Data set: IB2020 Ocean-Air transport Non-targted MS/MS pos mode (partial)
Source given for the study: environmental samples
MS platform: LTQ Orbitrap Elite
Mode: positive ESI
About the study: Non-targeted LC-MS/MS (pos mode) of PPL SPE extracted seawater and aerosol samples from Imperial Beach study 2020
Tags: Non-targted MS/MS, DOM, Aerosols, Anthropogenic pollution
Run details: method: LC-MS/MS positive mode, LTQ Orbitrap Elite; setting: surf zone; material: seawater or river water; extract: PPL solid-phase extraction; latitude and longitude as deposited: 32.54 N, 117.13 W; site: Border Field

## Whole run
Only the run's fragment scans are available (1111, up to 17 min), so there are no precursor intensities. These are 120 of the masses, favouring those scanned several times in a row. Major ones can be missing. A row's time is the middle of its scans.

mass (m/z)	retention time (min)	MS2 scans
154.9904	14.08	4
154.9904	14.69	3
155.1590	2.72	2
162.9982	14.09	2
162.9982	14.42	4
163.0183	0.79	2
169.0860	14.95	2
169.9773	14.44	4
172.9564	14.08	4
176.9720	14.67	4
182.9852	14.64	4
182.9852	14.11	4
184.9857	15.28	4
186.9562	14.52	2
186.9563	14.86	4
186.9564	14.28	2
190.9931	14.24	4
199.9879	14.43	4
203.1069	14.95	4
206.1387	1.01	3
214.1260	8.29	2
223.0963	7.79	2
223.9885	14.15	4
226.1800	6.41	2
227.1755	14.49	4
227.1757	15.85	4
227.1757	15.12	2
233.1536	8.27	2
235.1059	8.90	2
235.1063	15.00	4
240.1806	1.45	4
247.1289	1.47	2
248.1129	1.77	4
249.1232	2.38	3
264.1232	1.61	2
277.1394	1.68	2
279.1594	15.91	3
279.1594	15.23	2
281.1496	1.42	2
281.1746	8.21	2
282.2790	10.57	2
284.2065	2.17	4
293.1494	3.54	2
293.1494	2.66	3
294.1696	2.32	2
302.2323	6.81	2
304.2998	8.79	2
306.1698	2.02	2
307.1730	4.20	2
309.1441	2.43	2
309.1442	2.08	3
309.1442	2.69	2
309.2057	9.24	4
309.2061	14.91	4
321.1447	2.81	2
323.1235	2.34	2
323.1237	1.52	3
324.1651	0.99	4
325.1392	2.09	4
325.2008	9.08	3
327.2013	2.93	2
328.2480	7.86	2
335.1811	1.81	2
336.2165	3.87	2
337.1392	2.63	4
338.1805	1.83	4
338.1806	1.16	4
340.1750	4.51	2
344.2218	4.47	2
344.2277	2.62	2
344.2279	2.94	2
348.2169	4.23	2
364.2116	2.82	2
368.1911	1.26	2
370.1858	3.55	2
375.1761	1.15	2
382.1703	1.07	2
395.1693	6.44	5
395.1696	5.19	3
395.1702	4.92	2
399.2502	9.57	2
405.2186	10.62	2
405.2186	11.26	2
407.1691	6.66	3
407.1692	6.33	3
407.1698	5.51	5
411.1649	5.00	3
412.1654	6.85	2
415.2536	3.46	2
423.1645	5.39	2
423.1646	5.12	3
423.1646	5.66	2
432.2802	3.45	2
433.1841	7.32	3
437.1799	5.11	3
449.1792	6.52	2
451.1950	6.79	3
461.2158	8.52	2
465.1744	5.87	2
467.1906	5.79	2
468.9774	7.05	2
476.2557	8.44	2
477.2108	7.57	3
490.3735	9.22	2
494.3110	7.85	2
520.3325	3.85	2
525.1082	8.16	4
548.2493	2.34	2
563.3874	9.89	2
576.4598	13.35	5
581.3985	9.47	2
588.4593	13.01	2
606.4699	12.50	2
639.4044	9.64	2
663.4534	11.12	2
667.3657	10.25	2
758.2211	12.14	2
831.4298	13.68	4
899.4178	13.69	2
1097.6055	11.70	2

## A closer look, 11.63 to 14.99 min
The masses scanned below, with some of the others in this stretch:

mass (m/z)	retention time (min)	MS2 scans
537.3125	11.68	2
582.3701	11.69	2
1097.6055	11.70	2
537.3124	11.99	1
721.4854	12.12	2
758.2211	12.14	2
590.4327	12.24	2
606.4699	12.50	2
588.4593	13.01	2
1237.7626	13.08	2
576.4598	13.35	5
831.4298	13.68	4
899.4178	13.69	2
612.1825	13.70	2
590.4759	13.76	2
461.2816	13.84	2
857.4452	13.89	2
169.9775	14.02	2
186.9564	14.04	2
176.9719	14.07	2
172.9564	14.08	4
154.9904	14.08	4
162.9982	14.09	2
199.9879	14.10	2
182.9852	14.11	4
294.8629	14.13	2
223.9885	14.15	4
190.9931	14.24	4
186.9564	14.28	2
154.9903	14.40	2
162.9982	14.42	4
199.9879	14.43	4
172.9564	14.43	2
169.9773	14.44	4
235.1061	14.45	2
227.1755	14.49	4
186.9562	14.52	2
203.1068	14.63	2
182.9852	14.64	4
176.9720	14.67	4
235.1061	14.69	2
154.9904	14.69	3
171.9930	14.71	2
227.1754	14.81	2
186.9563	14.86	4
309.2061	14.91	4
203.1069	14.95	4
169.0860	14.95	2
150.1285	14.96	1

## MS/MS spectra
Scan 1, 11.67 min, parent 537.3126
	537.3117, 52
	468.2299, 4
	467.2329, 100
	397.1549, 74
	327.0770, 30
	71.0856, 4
Tentative composition C33H46O4P+. (p = 0.81).
Structure candidates for C33H45O4P [M+H]+, most likely first: tris[4-(2-methylbutan-2-yl)phenyl] phosphate, CCC(C)(C)c1ccc(OP(=O)(Oc2ccc(C(C)(C)CC)cc2)Oc2ccc(C(C)(C)CC)cc2)cc1 (36%) | tris[2-(2-methylbutan-2-yl)phenyl] phosphate, CCC(C)(C)c1ccccc1OP(=O)(Oc1ccccc1C(C)(C)CC)Oc1ccccc1C(C)(C)CC (10%) | tris(2-pentylphenyl) phosphate, CCCCCc1ccccc1OP(=O)(Oc1ccccc1CCCCC)Oc1ccccc1CCCCC (4%) | tris(4-pentylphenyl) phosphate, CCCCCc1ccc(OP(=O)(Oc2ccc(CCCCC)cc2)Oc2ccc(CCCCC)cc2)cc1 (4%) | something else (46%)
Peak formulas, by exact mass: 327.0770 = C18H16O4P+ | 397.1549 = C23H26O4P+ (C10H20 lost) | 467.2329 = C28H36O4P+ (C5H10 lost) | 537.3117 = precursor

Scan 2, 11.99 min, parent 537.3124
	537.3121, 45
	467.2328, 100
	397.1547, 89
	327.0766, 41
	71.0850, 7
C33H46O4P+; most likely C33H45O4P as [M+H]+. No structure assigned. (p = 0.78). Class: Organic phosphoric acids and derivatives.
Structure candidates for C33H45O4P [M+H]+, most likely first: tris[4-(2-methylbutan-2-yl)phenyl] phosphate, CCC(C)(C)c1ccc(OP(=O)(Oc2ccc(C(C)(C)CC)cc2)Oc2ccc(C(C)(C)CC)cc2)cc1 (49%) | tris[2-(2-methylbutan-2-yl)phenyl] phosphate, CCC(C)(C)c1ccccc1OP(=O)(Oc1ccccc1C(C)(C)CC)Oc1ccccc1C(C)(C)CC (5%) | something else (46%)
Peak formulas, by exact mass: 71.0850 = C5H11+ | 327.0766 = C18H16O4P+ | 397.1547 = C23H26O4P+ (C10H20 lost) | 467.2328 = C28H36O4P+ (C5H10 lost) | 537.3121 = precursor

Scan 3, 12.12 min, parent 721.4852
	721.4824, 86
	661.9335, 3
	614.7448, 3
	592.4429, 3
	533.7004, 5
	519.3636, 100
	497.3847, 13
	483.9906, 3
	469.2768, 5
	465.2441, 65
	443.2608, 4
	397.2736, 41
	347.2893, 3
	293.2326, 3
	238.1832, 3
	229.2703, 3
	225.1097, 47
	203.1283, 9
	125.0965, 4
Tentative composition C39H70NaO10+.
Peak formulas, by exact mass: 225.1097 = C10H18NaO4+ | 465.2441 = C23H38NaO8+ | 519.3636 = C29H52NaO6+ | 721.4824 = precursor

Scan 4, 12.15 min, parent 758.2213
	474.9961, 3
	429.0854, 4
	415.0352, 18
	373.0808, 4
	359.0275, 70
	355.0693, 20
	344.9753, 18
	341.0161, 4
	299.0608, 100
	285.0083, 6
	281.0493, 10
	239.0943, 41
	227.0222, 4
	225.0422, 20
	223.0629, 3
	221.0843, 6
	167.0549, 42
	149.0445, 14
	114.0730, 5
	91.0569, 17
Likely siloxane background ion. (p = 0.95)

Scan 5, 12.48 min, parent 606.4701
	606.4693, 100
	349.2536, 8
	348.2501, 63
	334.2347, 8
Tentative composition C34H65NNaO6+. (p = 0.66).
Peak formulas, by exact mass: 334.2347 = C18H33NNaO3+ | 348.2501 = C19H35NNaO3+ | 606.4693 = precursor

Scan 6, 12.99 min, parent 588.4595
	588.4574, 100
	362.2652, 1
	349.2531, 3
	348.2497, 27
C34H63NNaO5+; most likely C34H63NO5 as [M+Na]+. No structure assigned. (p = 0.98).
Peak formulas, by exact mass: 348.2497 = C19H35NNaO3+ | 362.2652 = C20H37NNaO3+ | 588.4574 = precursor

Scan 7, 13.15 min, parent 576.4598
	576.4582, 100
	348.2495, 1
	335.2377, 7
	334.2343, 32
C33H63NNaO5+; most likely C33H63NO5 as [M+Na]+. No structure assigned. (p = 1.00).
Structure candidates for C33H63NO5 [M+Na]+, most likely first: Topostin B-553, CCCCCCCCCCCCCC(CC(=O)NCC(=O)O)OC(=O)CCCCCCCCCCCC(C)C (29%) | NAGly 15:0/16:0, CCCCCCCCCCCCCCC(=O)OC(CCCCCCCC)CCCCCCC(=O)NCC(=O)O (26%) | CC(C)CCCCCCCCCCCC(=O)OC(CCCCCCCCCCC(C)C)CC(=O)NCC(=O)O (8%) | CC(C)CCCCCCCCCCCC(CC(=O)NCC(=O)O)OC(=O)CCCCCCCCCCC(C)C (5%) | something else (32%)
Peak formulas, by exact mass: 334.2343 = C18H33NNaO3+ | 348.2495 = C19H35NNaO3+ | 576.4582 = precursor

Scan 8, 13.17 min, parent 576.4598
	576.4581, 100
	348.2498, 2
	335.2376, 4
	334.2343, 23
C33H63NNaO5+; most likely C33H63NO5 as [M+Na]+. No structure assigned. (p = 1.00).
Structure candidates for C33H63NO5 [M+Na]+, most likely first: Topostin B-553, CCCCCCCCCCCCCC(CC(=O)NCC(=O)O)OC(=O)CCCCCCCCCCCC(C)C (29%) | NAGly 15:0/16:0, CCCCCCCCCCCCCCC(=O)OC(CCCCCCCC)CCCCCCC(=O)NCC(=O)O (26%) | CC(C)CCCCCCCCCCCC(=O)OC(CCCCCCCCCCC(C)C)CC(=O)NCC(=O)O (8%) | CC(C)CCCCCCCCCCCC(CC(=O)NCC(=O)O)OC(=O)CCCCCCCCCCC(C)C (5%) | something else (32%)
Peak formulas, by exact mass: 334.2343 = C18H33NNaO3+ | 348.2498 = C19H35NNaO3+ | 576.4581 = precursor

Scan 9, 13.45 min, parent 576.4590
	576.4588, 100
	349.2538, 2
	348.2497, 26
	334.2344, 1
C33H63NNaO5+; most likely C33H63NO5 as [M+Na]+. No structure assigned. (p = 0.99).
Structure candidates for C33H63NO5 [M+Na]+, most likely first: CC(C)CCCCCCCCCCCC(CC(=O)NCC(=O)O)OC(=O)CCCCCCCCCCC(C)C (19%) | 2-(9-tetradecanoyloxyheptadecanoylamino)acetic acid, CCCCCCCCCCCCCC(=O)OC(CCCCCCCC)CCCCCCCC(=O)NCC(=O)O (9%) | CCCCCCCCCCCCCC(=O)OC(CCCCCCCCCCCC(C)C)CC(=O)NCC(=O)O (4%) | something else (68%)
Peak formulas, by exact mass: 334.2344 = C18H33NNaO3+ | 348.2497 = C19H35NNaO3+ | 576.4588 = precursor

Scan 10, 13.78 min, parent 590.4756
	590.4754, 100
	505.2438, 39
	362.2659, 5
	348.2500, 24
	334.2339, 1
The ion is C34H65NNaO5+. This scan alone may not settle the call.

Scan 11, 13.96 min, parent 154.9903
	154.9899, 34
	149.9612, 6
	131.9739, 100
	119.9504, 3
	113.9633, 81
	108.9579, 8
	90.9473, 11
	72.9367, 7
Likely inorganic or metal-containing ion. (p = 0.80)

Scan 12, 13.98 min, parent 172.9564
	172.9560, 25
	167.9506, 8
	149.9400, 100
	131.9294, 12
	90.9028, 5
Likely inorganic or metal-containing ion. (p = 0.80)

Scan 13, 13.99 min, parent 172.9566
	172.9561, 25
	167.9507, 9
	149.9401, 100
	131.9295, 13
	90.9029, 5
Likely inorganic or metal-containing ion. (p = 0.80)

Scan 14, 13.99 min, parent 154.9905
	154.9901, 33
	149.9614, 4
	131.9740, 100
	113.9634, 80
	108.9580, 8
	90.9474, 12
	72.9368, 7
Likely inorganic or metal-containing ion. (p = 0.80)

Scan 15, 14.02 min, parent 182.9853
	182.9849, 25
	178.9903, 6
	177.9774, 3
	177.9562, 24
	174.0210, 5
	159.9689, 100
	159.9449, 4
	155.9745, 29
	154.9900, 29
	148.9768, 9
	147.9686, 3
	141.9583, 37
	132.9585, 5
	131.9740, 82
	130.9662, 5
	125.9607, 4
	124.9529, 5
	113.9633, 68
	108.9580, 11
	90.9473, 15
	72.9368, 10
Likely inorganic or metal-containing ion. (p = 0.80)

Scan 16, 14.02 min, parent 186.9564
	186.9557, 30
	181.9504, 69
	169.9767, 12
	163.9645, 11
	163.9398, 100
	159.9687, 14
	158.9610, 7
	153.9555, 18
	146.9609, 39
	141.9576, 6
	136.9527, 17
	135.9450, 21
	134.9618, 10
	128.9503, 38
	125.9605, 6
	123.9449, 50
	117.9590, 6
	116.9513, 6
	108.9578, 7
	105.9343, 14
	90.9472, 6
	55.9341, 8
Likely inorganic or metal-containing ion. (p = 0.80)

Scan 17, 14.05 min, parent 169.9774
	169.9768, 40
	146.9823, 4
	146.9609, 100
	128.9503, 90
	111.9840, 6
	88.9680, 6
Likely inorganic or metal-containing ion. (p = 0.80)

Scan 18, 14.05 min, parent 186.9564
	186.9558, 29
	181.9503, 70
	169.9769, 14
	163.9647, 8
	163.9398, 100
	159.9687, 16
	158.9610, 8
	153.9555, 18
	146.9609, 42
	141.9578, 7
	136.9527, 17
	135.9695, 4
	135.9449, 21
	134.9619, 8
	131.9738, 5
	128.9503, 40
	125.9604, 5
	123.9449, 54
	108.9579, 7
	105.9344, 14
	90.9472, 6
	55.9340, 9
Likely inorganic or metal-containing ion. (p = 0.80)

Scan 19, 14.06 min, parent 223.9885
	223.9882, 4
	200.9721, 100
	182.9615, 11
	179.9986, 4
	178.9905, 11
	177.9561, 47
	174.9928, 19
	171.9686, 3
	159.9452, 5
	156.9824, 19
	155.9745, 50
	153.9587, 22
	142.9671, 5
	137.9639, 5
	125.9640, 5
Likely inorganic or metal-containing ion. (p = 0.80)

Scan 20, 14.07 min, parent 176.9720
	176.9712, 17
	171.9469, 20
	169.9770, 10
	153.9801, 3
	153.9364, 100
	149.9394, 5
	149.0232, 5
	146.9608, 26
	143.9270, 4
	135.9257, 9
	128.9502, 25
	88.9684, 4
Likely inorganic or metal-containing ion. (p = 0.80)

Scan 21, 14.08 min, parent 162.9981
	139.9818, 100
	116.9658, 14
Likely inorganic or metal-containing ion. This scan alone may not settle the call. (p = 0.78)

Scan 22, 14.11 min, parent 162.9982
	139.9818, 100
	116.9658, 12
Likely inorganic or metal-containing ion. This scan alone may not settle the call. (p = 0.78)

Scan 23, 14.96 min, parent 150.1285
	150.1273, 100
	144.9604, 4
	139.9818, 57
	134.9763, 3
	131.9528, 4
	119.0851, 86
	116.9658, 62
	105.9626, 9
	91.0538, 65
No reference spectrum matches. No confident formula. Neutral losses: CH5N to 119.0851, C3H9N to 91.0538. Fragments with one fitting formula: 119.0851 C9H11+, 91.0538 C7H7+. Often a marker: 91.0538 (benzyl or tropylium); isomers are possible.

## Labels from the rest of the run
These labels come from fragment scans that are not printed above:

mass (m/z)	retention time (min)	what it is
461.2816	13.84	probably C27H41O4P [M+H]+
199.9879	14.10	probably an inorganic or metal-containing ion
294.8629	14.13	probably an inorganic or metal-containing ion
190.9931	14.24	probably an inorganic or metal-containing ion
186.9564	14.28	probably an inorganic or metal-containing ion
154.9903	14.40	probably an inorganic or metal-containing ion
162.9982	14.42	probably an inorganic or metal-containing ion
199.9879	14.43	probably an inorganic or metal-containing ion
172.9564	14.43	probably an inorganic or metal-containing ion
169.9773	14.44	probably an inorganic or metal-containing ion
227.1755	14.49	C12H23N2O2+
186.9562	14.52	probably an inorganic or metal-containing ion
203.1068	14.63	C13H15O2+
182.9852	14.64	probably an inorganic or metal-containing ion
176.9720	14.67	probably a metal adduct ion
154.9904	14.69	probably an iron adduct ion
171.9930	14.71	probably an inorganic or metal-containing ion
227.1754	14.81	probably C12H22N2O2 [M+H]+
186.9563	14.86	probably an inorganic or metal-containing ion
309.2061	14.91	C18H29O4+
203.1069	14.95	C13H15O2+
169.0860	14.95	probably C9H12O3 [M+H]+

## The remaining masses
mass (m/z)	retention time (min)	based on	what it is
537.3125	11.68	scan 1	tentatively C33H46O4P+
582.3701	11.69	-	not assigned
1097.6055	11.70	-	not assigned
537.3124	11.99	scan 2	probably C33H45O4P [M+H]+
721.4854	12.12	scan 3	tentatively C39H70NaO10+
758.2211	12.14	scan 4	probably a siloxane background ion
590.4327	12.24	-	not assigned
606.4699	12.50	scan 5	tentatively C34H65NNaO6+
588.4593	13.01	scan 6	probably C34H63NO5 [M+Na]+
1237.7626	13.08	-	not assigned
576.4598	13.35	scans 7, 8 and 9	probably C33H63NO5 [M+Na]+
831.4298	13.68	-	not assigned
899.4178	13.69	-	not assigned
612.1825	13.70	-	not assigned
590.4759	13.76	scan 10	probably C34H65NNaO5+
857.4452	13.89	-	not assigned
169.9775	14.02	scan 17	probably an inorganic or metal-containing ion
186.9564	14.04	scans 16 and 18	probably an inorganic or metal-containing ion
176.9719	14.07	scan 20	probably an inorganic or metal-containing ion
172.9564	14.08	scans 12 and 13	probably an inorganic or metal-containing ion
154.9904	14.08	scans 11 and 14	probably an inorganic or metal-containing ion
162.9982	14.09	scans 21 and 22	probably an inorganic or metal-containing ion
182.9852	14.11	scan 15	probably an inorganic or metal-containing ion
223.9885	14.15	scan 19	probably an inorganic or metal-containing ion
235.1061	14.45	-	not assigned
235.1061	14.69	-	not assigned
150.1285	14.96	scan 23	not assigned